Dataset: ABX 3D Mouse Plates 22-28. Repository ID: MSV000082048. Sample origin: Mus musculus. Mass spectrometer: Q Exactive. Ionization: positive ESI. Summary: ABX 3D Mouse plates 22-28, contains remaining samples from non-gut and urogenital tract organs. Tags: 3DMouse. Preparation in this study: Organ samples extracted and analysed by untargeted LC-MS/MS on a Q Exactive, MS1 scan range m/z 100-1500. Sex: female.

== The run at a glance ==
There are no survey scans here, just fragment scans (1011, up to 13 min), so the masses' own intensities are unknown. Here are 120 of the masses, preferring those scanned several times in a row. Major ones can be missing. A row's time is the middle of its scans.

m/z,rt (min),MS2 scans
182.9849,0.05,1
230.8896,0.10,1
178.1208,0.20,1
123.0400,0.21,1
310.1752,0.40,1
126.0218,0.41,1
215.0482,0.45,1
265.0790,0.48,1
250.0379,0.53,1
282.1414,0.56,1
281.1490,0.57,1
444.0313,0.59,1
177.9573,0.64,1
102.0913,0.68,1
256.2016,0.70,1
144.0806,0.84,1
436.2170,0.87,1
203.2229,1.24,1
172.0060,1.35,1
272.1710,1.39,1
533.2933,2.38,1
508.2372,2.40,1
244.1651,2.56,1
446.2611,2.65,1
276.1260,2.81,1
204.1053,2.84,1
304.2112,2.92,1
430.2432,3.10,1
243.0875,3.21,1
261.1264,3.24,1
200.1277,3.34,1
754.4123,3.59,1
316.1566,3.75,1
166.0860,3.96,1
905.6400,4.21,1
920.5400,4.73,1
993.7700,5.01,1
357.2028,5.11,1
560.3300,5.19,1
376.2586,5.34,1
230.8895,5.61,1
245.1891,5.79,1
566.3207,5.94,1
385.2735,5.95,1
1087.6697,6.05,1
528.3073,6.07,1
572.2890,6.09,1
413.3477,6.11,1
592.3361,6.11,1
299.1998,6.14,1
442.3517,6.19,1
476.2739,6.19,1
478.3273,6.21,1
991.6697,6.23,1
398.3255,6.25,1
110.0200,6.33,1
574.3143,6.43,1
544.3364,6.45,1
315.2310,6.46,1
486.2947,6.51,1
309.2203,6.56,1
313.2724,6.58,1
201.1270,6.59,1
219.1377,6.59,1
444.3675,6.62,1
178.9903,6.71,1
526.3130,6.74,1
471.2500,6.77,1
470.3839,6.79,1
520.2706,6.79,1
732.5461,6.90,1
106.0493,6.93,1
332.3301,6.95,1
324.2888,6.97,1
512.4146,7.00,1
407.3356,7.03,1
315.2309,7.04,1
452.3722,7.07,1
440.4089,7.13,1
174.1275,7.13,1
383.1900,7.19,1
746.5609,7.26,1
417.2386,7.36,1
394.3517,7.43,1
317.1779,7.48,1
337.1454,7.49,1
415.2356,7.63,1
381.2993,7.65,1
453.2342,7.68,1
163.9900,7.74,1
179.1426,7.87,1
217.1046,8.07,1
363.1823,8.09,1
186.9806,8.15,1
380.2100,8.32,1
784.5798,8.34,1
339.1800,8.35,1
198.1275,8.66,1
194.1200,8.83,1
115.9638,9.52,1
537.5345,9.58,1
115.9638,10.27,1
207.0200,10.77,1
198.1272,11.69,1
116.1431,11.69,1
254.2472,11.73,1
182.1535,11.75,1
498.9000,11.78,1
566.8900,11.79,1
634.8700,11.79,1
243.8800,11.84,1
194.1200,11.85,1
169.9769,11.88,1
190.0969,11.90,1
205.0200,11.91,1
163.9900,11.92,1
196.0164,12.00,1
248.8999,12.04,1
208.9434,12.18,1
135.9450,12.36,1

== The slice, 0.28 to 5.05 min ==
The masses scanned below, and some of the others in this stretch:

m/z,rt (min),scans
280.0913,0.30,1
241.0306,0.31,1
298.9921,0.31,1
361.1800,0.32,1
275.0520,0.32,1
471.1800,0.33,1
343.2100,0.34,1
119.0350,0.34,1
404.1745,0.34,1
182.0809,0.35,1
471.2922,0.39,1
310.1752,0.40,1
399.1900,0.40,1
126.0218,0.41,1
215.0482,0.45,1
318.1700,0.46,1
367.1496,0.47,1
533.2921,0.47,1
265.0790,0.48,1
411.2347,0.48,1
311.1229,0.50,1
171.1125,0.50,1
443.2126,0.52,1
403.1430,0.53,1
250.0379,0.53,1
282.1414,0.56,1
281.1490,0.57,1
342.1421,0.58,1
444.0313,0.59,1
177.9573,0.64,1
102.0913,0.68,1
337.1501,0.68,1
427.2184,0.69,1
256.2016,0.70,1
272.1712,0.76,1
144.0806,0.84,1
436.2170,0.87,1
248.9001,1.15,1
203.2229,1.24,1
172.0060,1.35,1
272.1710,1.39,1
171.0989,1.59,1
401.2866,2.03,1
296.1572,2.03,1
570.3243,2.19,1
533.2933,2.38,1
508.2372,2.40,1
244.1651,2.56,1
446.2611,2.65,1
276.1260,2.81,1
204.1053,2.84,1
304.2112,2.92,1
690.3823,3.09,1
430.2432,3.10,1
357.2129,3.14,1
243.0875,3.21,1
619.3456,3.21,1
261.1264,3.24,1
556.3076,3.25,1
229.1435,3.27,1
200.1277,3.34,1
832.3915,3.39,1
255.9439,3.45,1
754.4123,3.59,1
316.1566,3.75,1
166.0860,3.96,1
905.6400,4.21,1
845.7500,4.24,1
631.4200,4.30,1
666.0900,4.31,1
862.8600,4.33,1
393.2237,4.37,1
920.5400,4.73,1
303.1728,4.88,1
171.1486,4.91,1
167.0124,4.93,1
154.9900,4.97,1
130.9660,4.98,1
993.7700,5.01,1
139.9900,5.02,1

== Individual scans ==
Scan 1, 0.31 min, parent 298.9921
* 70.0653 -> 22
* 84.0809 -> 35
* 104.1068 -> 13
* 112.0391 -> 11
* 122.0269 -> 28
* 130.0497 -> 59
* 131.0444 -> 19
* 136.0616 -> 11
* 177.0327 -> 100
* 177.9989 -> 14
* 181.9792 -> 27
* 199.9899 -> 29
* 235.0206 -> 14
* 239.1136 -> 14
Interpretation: By mass alone: 84.0809 C5H10N+, 70.0653 C4H8N+. Often a marker: 84.0809 (lysine or pipecolate immonium), 70.0653 (proline immonium); isomers are possible.

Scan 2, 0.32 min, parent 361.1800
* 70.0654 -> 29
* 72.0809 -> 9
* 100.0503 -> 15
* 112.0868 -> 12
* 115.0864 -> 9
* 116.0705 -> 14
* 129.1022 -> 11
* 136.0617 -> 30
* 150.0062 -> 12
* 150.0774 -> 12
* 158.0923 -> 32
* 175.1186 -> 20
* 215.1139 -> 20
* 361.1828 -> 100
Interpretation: By mass alone: 158.0923 C6H12N3O2+, 150.0774 C6H8N5+, 136.0617 C5H6N5+, 129.1022 C6H13N2O+, 116.0705 C5H10NO2+, 115.0864 C5H11N2O+, 112.0868 C5H10N3+, 100.0503 C3H6N3O+, 72.0809 C4H10N+, 70.0654 C4H8N+. Often a marker: 136.0617 (protonated adenine), 70.0654 (proline immonium); isomers are possible.

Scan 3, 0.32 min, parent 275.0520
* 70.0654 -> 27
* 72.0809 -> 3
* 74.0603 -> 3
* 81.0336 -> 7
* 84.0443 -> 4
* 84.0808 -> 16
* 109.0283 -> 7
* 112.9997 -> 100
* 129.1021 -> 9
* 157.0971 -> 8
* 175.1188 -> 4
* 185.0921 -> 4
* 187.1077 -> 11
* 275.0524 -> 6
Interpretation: Losses from the precursor: C6H10O5 to 112.9997. By mass alone: 109.0283 C6H5O2+, 81.0336 C5H5O+, 70.0654 C4H8N+. Often a marker: 70.0654 (proline immonium); isomers are possible.

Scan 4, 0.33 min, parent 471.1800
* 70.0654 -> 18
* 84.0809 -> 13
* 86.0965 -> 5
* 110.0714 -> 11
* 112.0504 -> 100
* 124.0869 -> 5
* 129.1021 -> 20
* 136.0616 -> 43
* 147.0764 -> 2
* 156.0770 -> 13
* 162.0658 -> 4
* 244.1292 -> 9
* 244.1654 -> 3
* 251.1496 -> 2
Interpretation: By mass alone: 136.0616 C5H6N5+, 129.1021 C6H13N2O+, 124.0869 C6H10N3+, 112.0504 C4H6N3O+, 110.0714 C5H8N3+, 84.0809 C5H10N+, 70.0654 C4H8N+. Often a marker: 136.0616 (protonated adenine), 70.0654 (proline immonium); isomers are possible.

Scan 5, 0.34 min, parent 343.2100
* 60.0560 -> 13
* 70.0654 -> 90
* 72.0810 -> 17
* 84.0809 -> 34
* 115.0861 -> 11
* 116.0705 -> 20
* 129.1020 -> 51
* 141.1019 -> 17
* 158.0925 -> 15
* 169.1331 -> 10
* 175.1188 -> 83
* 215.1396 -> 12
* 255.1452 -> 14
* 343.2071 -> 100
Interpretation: Tentatively alanylprolylarginine, CC(N)C(=O)N1CCCC1C(=O)NC(CCCN=C(N)N)C(=O)O or a related isomer (C14H26N6O4, [M+H]+). (p = 0.55).
Peak formulas, by exact mass:
343.2071: precursor
255.1452: C11H19N4O3+ (loss of C3H8N2O)
215.1396: C10H19N2O3+
175.1188: C6H15N4O2+
169.1331: C9H17N2O+
158.0925: C6H12N3O2+
141.1019: C7H13N2O+
129.1020: C6H13N2O+
116.0705: C5H10NO2+
115.0861: C5H11N2O+
84.0809: C5H10N+
72.0810: C4H10N+
70.0654: C4H8N+

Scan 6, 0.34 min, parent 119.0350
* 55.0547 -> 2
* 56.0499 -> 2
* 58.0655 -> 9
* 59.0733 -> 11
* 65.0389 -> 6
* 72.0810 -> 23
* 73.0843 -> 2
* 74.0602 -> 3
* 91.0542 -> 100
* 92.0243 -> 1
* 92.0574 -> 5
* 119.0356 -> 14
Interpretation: Ion formula C5H3N4+; adduct and structure open. Another ion of the same compound would help confirm this.

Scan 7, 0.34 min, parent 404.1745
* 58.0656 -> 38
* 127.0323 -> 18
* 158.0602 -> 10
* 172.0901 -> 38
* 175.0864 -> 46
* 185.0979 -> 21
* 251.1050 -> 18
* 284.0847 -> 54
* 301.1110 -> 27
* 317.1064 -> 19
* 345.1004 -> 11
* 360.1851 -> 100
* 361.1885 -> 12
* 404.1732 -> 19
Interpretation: Losses from the precursor: CO2 to 360.1851, C3H9N to 345.1004. By mass alone: 58.0656 C3H8N+.

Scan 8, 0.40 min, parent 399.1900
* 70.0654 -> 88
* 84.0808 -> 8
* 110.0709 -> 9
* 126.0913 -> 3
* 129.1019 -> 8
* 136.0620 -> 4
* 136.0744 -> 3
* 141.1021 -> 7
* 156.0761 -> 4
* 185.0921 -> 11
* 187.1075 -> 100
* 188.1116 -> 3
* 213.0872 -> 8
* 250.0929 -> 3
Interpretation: By mass alone: 141.1021 C7H13N2O+, 129.1019 C6H13N2O+, 110.0709 C5H8N3+, 84.0808 C5H10N+, 70.0654 C4H8N+. Often a marker: 70.0654 (proline immonium); isomers are possible.

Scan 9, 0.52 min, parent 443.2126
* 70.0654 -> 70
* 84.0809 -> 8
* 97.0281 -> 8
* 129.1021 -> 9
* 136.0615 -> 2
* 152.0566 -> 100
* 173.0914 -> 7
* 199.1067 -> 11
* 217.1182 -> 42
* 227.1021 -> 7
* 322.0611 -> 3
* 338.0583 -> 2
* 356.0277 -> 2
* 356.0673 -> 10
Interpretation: By mass alone: 173.0914 C7H13N2O3+, 129.1021 C6H13N2O+, 97.0281 C5H5O2+, 84.0809 C5H10N+, 70.0654 C4H8N+. Often a marker: 70.0654 (proline immonium); isomers are possible.

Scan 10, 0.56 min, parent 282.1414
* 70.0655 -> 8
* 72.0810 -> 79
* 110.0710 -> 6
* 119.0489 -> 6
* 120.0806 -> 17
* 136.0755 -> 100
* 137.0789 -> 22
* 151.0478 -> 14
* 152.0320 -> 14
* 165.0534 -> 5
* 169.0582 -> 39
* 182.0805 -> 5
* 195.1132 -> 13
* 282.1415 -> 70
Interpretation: C11H21N3NaO4+; most likely C11H21N3O4 as [M+Na]+. No structure assigned. (p = 0.89). Class: Carboxylic acids and derivatives. Another ion of the same compound would help confirm this.
Peak formulas, by exact mass:
282.1415: precursor
195.1132: C10H15N2O2+
182.0805: C9H12NO3+
169.0582: C5H10N2NaO3+
165.0534: C9H9O3+
152.0320: C5H7NNaO3+
151.0478: C5H8N2NaO2+
136.0755: C8H10NO+
120.0806: C8H10N+
119.0489: C8H7O+
110.0710: C5H8N3+
72.0810: C4H10N+
70.0655: C4H8N+

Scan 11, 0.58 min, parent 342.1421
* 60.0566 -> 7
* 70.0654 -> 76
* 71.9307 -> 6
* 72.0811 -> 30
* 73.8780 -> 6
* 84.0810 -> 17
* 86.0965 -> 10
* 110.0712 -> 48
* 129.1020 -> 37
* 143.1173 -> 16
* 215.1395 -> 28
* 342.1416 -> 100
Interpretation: C13H25KN3O5+; most likely C13H25N3O5 as [M+K]+. No structure assigned. Another ion of the same compound would help confirm this. (p = 0.77).
Peak formulas, by exact mass:
342.1416: precursor
215.1395: C10H19N2O3+
143.1173: C7H15N2O+
129.1020: C6H13N2O+
110.0712: C5H8N3+
86.0965: C5H12N+
84.0810: C5H10N+
72.0811: C4H10N+
70.0654: C4H8N+

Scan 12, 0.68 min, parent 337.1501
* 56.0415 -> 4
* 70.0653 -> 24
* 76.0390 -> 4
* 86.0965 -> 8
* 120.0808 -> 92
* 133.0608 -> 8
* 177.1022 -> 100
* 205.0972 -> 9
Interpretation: Tentatively NCC(=O)NC(Cc1ccccc1)C(=O)NCC(=O)NCC(=O)O or a related isomer (C15H20N4O5, [M+H]+). (p = 0.67).
Peak formulas, by exact mass:
205.0972: C11H13N2O2+
177.1022: C10H13N2O+
133.0608: C4H9N2O3+
120.0808: C8H10N+
86.0965: C5H12N+
76.0390: C2H6NO2+
70.0653: C4H8N+

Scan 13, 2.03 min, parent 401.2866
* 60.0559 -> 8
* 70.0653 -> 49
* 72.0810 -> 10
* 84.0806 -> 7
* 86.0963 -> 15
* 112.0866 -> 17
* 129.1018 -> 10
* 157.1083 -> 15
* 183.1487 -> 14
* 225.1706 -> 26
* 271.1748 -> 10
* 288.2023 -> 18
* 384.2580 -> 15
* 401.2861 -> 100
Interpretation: Tentatively Arg-Ile-Ile, CCC(C)C(NC(=O)C(NC(=O)C(N)CCCN=C(N)N)C(C)CC)C(=O)O or a related isomer (C18H36N6O4, [M+H]+). (p = 0.52).
Chance of each structure for C18H36N6O4 [M+H]+:
0.10 Arg-Ile-Ile, CCC(C)C(NC(=O)C(NC(=O)C(N)CCCN=C(N)N)C(C)CC)C(=O)O
0.05 Arg-Leu-Leu, CC(C)CC(NC(=O)C(CC(C)C)NC(=O)C(N)CCCN=C(N)N)C(=O)O
0.04 Arg-Leu-Ile, CCC(C)C(NC(=O)C(CC(C)C)NC(=O)C(N)CCCN=C(N)N)C(=O)O
0.81 something else
Peak formulas, by exact mass:
401.2861: precursor
288.2023: C12H26N5O3+
225.1706: C11H21N4O+
183.1487: C10H19N2O+
157.1083: C6H13N4O+
129.1018: C6H13N2O+
112.0866: C5H10N3+
86.0963: C5H12N+
84.0806: C5H10N+
72.0810: C4H10N+
70.0653: C4H8N+

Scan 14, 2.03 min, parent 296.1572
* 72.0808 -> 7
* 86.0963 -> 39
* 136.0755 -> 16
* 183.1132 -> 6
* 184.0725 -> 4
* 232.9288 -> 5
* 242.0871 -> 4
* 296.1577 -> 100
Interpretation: By mass alone: 86.0963 C5H12N+, 72.0808 C4H10N+. Candidate ion formulas, none certain: C12H23N3NaO4+ 0.10.

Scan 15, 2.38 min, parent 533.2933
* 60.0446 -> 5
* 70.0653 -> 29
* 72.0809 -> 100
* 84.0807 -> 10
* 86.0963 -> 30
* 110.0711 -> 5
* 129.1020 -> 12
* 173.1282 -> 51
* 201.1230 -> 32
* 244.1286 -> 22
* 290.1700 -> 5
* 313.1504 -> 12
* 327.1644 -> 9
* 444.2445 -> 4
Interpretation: Best ion formula, uncertain: C22H41N6O9+. (p = 0.56).
Peak formulas, by exact mass:
444.2445: C19H34N5O7+ (loss of C3H7NO2)
313.1504: C13H21N4O5+
290.1700: C12H24N3O5+
244.1286: C10H18N3O4+
201.1230: C9H17N2O3+
173.1282: C8H17N2O2+
129.1020: C6H13N2O+
110.0711: C5H8N3+
86.0963: C5H12N+
84.0807: C5H10N+
72.0809: C4H10N+
70.0653: C4H8N+
60.0446: C2H6NO+

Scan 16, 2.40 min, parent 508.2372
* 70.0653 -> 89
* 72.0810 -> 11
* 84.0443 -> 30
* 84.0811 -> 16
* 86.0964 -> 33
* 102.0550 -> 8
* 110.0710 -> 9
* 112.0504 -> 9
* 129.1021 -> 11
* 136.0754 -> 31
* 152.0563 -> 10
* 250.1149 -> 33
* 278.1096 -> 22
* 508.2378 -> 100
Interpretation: Best ion formula, uncertain: C23H34N5O8+. A better scan would help confirm this. (p = 0.72).
Peak formulas, by exact mass:
508.2378: precursor
278.1096: C8H16N5O6+
250.1149: C7H16N5O5+
152.0563: C5H6N5O+
136.0754: C8H10NO+
129.1021: C6H13N2O+
112.0504: C4H6N3O+
110.0710: C5H8N3+
102.0550: C4H8NO2+
86.0964: C5H12N+
84.0811: C5H10N+
84.0443: C4H6NO+
72.0810: C4H10N+
70.0653: C4H8N+

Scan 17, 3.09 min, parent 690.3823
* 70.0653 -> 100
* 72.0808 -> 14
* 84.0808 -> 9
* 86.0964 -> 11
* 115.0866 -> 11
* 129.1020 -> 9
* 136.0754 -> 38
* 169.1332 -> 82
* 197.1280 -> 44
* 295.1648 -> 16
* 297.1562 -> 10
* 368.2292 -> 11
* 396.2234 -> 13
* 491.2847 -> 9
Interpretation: By mass alone: 169.1332 C9H17N2O+, 136.0754 C8H10NO+, 129.1020 C6H13N2O+, 115.0866 C5H11N2O+, 86.0964 C5H12N+, 84.0808 C5H10N+, 72.0808 C4H10N+, 70.0653 C4H8N+. Often a marker: 136.0754 (tyrosine immonium), 70.0653 (proline immonium); isomers are possible.

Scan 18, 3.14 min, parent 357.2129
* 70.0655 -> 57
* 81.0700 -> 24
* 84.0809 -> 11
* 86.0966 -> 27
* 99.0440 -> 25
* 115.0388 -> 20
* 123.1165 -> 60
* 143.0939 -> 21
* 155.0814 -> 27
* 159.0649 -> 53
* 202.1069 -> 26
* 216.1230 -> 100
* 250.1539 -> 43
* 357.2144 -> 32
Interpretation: Best ion formula, uncertain: C16H29N4O5+. This spectrum alone may not be enough to confirm it. (p = 0.67).
Peak formulas, by exact mass:
357.2144: precursor
250.1539: C13H20N3O2+
216.1230: C10H18NO4+
202.1069: C9H16NO4+
159.0649: C7H11O4+
155.0814: C7H11N2O2+
123.1165: C9H15+
115.0388: C5H7O3+
99.0440: C5H7O2+
86.0966: C5H12N+
84.0809: C5H10N+
81.0700: C6H9+
70.0655: C4H8N+

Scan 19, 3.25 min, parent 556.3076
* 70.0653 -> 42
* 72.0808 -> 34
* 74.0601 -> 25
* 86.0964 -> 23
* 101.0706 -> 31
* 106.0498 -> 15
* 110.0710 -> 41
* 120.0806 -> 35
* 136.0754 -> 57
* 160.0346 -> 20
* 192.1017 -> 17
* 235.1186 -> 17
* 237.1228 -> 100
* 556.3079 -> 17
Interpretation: By mass alone: 136.0754 C8H10NO+, 120.0806 C8H10N+, 110.0710 C5H8N3+, 106.0498 C3H8NO3+, 101.0706 C4H9N2O+, 86.0964 C5H12N+, 74.0601 C3H8NO+, 72.0808 C4H10N+, 70.0653 C4H8N+. Often a marker: 136.0754 (tyrosine immonium), 120.0806 (phenylalanine immonium), 110.0710 (histidine immonium); isomers are possible.

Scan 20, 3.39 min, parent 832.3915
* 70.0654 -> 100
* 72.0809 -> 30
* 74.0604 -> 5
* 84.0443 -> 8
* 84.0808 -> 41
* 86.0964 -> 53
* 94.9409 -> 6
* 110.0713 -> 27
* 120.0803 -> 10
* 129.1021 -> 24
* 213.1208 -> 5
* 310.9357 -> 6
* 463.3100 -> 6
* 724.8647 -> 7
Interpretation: By mass alone: 129.1021 C6H13N2O+, 120.0803 C8H10N+, 110.0713 C5H8N3+, 86.0964 C5H12N+, 84.0808 C5H10N+, 84.0443 C4H6NO+, 74.0604 C3H8NO+, 72.0809 C4H10N+, 70.0654 C4H8N+. Often a marker: 110.0713 (histidine immonium), 86.0964 (leucine or isoleucine immonium), 84.0808 (lysine or pipecolate immonium); isomers are possible.

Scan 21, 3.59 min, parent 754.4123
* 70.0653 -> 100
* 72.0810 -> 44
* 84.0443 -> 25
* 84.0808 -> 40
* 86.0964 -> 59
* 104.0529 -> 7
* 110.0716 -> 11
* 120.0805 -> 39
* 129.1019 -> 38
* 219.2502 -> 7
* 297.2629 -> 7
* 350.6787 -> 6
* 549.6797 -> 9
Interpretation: By mass alone: 129.1019 C6H13N2O+, 120.0805 C8H10N+, 86.0964 C5H12N+, 84.0808 C5H10N+, 84.0443 C4H6NO+, 72.0810 C4H10N+, 70.0653 C4H8N+. Often a marker: 120.0805 (phenylalanine immonium), 86.0964 (leucine or isoleucine immonium), 84.0808 (lysine or pipecolate immonium); isomers are possible.

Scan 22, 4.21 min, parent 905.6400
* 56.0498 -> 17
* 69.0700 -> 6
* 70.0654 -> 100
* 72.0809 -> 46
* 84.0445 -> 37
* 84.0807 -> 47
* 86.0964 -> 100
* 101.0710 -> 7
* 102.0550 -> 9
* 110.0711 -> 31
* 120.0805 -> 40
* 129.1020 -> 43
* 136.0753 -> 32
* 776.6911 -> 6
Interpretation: By mass alone: 136.0753 C8H10NO+, 129.1020 C6H13N2O+, 120.0805 C8H10N+, 110.0711 C5H8N3+, 102.0550 C4H8NO2+, 101.0710 C4H9N2O+, 86.0964 C5H12N+, 84.0807 C5H10N+, 84.0445 C4H6NO+, 72.0809 C4H10N+, 70.0654 C4H8N+, 69.0700 C5H9+, 56.0498 C3H6N+. Often a marker: 136.0753 (tyrosine immonium), 120.0805 (phenylalanine immonium), 110.0711 (histidine immonium); isomers are possible.

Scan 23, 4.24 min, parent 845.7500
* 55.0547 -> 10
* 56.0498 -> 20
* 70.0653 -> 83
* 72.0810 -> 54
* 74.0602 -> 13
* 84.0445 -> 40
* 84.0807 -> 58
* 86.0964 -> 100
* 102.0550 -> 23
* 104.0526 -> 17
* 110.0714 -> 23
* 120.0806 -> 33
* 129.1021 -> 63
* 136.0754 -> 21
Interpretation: By mass alone: 136.0754 C8H10NO+, 129.1021 C6H13N2O+, 120.0806 C8H10N+, 102.0550 C4H8NO2+, 86.0964 C5H12N+, 84.0807 C5H10N+, 84.0445 C4H6NO+, 74.0602 C3H8NO+, 72.0810 C4H10N+, 70.0653 C4H8N+, 56.0498 C3H6N+, 55.0547 C4H7+. Often a marker: 136.0754 (tyrosine immonium), 120.0806 (phenylalanine immonium), 86.0964 (leucine or isoleucine immonium); isomers are possible.

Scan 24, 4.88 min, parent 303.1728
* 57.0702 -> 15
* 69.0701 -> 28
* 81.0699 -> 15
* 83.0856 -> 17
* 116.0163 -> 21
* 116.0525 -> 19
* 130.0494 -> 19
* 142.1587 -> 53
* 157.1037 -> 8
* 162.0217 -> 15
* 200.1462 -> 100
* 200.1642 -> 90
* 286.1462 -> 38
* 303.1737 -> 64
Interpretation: Likely 2-[(2-octyl-1,3-thiazolidine-4-carbonyl)amino]acetic acid, CCCCCCCCC1NC(C(=O)NCC(=O)O)CS1 or a close isomer (C14H26N2O3S, [M+H]+). (p = 0.72). Class: Carboxylic acids and derivatives.
Peak formulas, by exact mass:
303.1737: precursor
286.1462: C14H24NO3S+ (loss of NH3)
200.1642: C11H22NO2+
200.1462: C11H22NS+
162.0217: C5H8NO3S+
157.1037: C9H17S+
142.1587: C9H20N+
130.0494: C5H8NO3+
116.0525: C5H10NS+
116.0163: C4H6NOS+
83.0856: C6H11+
81.0699: C6H9+
69.0701: C5H9+
57.0702: C4H9+

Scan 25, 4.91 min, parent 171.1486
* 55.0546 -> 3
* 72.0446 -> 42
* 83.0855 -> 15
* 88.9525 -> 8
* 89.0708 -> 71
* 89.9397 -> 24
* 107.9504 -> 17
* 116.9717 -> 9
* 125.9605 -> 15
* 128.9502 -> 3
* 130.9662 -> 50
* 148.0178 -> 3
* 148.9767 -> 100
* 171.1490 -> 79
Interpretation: Best ion formula, uncertain: C9H19N2O+.

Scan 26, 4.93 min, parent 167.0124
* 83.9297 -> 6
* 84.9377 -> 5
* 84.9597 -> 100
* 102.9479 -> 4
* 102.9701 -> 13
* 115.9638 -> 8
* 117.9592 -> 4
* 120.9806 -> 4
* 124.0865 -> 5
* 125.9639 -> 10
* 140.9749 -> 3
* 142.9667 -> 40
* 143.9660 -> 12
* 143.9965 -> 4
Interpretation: Likely inorganic or metal-containing ion. (p = 0.80)

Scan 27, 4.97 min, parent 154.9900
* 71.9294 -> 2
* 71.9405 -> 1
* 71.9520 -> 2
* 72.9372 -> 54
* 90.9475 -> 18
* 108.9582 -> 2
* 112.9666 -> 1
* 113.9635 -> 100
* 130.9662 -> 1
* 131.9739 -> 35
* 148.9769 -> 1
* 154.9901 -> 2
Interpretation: Likely inorganic or metal-containing ion. (p = 0.80)

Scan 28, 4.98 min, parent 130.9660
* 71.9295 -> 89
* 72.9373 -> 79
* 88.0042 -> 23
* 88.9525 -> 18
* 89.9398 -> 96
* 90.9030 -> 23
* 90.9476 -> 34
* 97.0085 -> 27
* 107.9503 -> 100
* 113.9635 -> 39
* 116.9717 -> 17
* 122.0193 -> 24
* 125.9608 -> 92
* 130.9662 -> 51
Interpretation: Likely iron adduct ion: FeC2H5NO2+. (p = 0.97)

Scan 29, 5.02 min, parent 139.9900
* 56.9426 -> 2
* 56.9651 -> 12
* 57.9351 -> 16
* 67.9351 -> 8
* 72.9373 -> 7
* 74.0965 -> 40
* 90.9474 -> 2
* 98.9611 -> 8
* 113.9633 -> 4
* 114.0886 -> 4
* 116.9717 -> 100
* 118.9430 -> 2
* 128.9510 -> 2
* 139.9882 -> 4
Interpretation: Likely inorganic or metal-containing ion. (p = 0.80)

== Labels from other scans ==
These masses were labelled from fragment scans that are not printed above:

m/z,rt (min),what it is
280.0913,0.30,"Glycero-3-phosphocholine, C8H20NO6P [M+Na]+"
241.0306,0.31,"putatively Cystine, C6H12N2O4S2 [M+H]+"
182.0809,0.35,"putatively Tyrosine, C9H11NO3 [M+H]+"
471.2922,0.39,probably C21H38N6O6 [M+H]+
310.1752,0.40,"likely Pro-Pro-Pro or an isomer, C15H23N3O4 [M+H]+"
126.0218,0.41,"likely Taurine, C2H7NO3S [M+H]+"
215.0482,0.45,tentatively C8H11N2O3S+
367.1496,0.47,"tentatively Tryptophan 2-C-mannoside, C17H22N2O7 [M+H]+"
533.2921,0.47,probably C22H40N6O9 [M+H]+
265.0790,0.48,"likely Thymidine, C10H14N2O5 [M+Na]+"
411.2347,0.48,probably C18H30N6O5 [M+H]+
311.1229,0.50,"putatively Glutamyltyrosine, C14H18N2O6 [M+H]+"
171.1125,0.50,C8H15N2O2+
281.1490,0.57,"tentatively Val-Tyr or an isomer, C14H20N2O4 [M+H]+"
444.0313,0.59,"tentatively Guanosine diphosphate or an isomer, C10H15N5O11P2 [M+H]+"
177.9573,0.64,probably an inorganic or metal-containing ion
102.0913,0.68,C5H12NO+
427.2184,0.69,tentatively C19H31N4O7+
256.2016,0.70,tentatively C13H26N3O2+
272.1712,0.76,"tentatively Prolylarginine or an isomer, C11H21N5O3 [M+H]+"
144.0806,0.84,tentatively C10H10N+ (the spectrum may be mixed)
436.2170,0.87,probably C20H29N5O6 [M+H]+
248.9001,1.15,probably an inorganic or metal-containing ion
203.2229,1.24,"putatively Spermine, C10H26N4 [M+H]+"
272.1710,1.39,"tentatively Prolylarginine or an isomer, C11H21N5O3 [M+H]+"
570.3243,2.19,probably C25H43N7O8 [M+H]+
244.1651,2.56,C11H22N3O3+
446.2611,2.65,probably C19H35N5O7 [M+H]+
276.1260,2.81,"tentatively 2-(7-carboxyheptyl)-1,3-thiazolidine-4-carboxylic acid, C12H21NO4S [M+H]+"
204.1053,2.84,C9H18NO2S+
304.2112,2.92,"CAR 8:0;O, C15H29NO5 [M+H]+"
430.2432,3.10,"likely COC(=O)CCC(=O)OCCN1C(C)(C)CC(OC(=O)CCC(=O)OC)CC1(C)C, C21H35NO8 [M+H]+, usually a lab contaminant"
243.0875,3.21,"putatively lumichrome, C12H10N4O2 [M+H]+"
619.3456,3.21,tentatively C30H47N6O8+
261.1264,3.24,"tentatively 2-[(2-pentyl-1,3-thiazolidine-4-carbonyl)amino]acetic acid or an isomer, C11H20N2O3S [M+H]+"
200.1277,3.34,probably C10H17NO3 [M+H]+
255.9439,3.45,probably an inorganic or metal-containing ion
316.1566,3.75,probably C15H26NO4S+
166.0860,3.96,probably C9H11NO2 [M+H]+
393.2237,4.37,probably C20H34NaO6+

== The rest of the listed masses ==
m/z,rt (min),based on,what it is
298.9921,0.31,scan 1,unlabelled
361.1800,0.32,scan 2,unlabelled
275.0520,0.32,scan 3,unlabelled
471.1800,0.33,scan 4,unlabelled
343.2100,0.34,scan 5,"tentatively alanylprolylarginine or an isomer, C14H26N6O4 [M+H]+"
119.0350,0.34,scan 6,probably C5H3N4+
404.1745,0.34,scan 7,unlabelled
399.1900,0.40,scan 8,unlabelled
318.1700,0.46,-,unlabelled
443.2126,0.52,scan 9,unlabelled
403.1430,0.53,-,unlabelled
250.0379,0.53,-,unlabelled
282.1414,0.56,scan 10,probably C11H21N3O4 [M+Na]+
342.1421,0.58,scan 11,probably C13H25N3O5 [M+K]+
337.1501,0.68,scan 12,"tentatively NCC(=O)NC(Cc1ccccc1)C(=O)NCC(=O)NCC(=O)O or an isomer, C15H20N4O5 [M+H]+"
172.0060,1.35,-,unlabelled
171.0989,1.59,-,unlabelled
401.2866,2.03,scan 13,"tentatively Arg-Ile-Ile or an isomer, C18H36N6O4 [M+H]+"
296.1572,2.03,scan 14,unlabelled
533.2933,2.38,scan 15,tentatively C22H41N6O9+
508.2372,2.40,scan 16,tentatively C23H34N5O8+
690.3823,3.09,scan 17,unlabelled
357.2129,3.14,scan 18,tentatively C16H29N4O5+
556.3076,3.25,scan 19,unlabelled
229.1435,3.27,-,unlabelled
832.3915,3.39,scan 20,unlabelled
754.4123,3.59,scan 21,unlabelled
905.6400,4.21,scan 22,unlabelled
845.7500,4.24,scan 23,unlabelled
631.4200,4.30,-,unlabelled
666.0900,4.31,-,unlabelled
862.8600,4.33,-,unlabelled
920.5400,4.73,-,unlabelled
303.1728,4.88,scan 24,"likely 2-[(2-octyl-1,3-thiazolidine-4-carbonyl)amino]acetic acid or an isomer, C14H26N2O3S [M+H]+"
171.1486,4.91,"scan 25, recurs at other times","tentatively C9H19N2O+ (perhaps background, or a peak's tail)"
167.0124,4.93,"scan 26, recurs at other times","probably an inorganic or metal-containing ion (perhaps background, or a peak's tail)"
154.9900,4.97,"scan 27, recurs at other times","probably an inorganic or metal-containing ion (perhaps background, or a peak's tail)"
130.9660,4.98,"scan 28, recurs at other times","probably an iron adduct ion (perhaps background, or a peak's tail)"
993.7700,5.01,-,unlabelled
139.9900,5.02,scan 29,probably an inorganic or metal-containing ion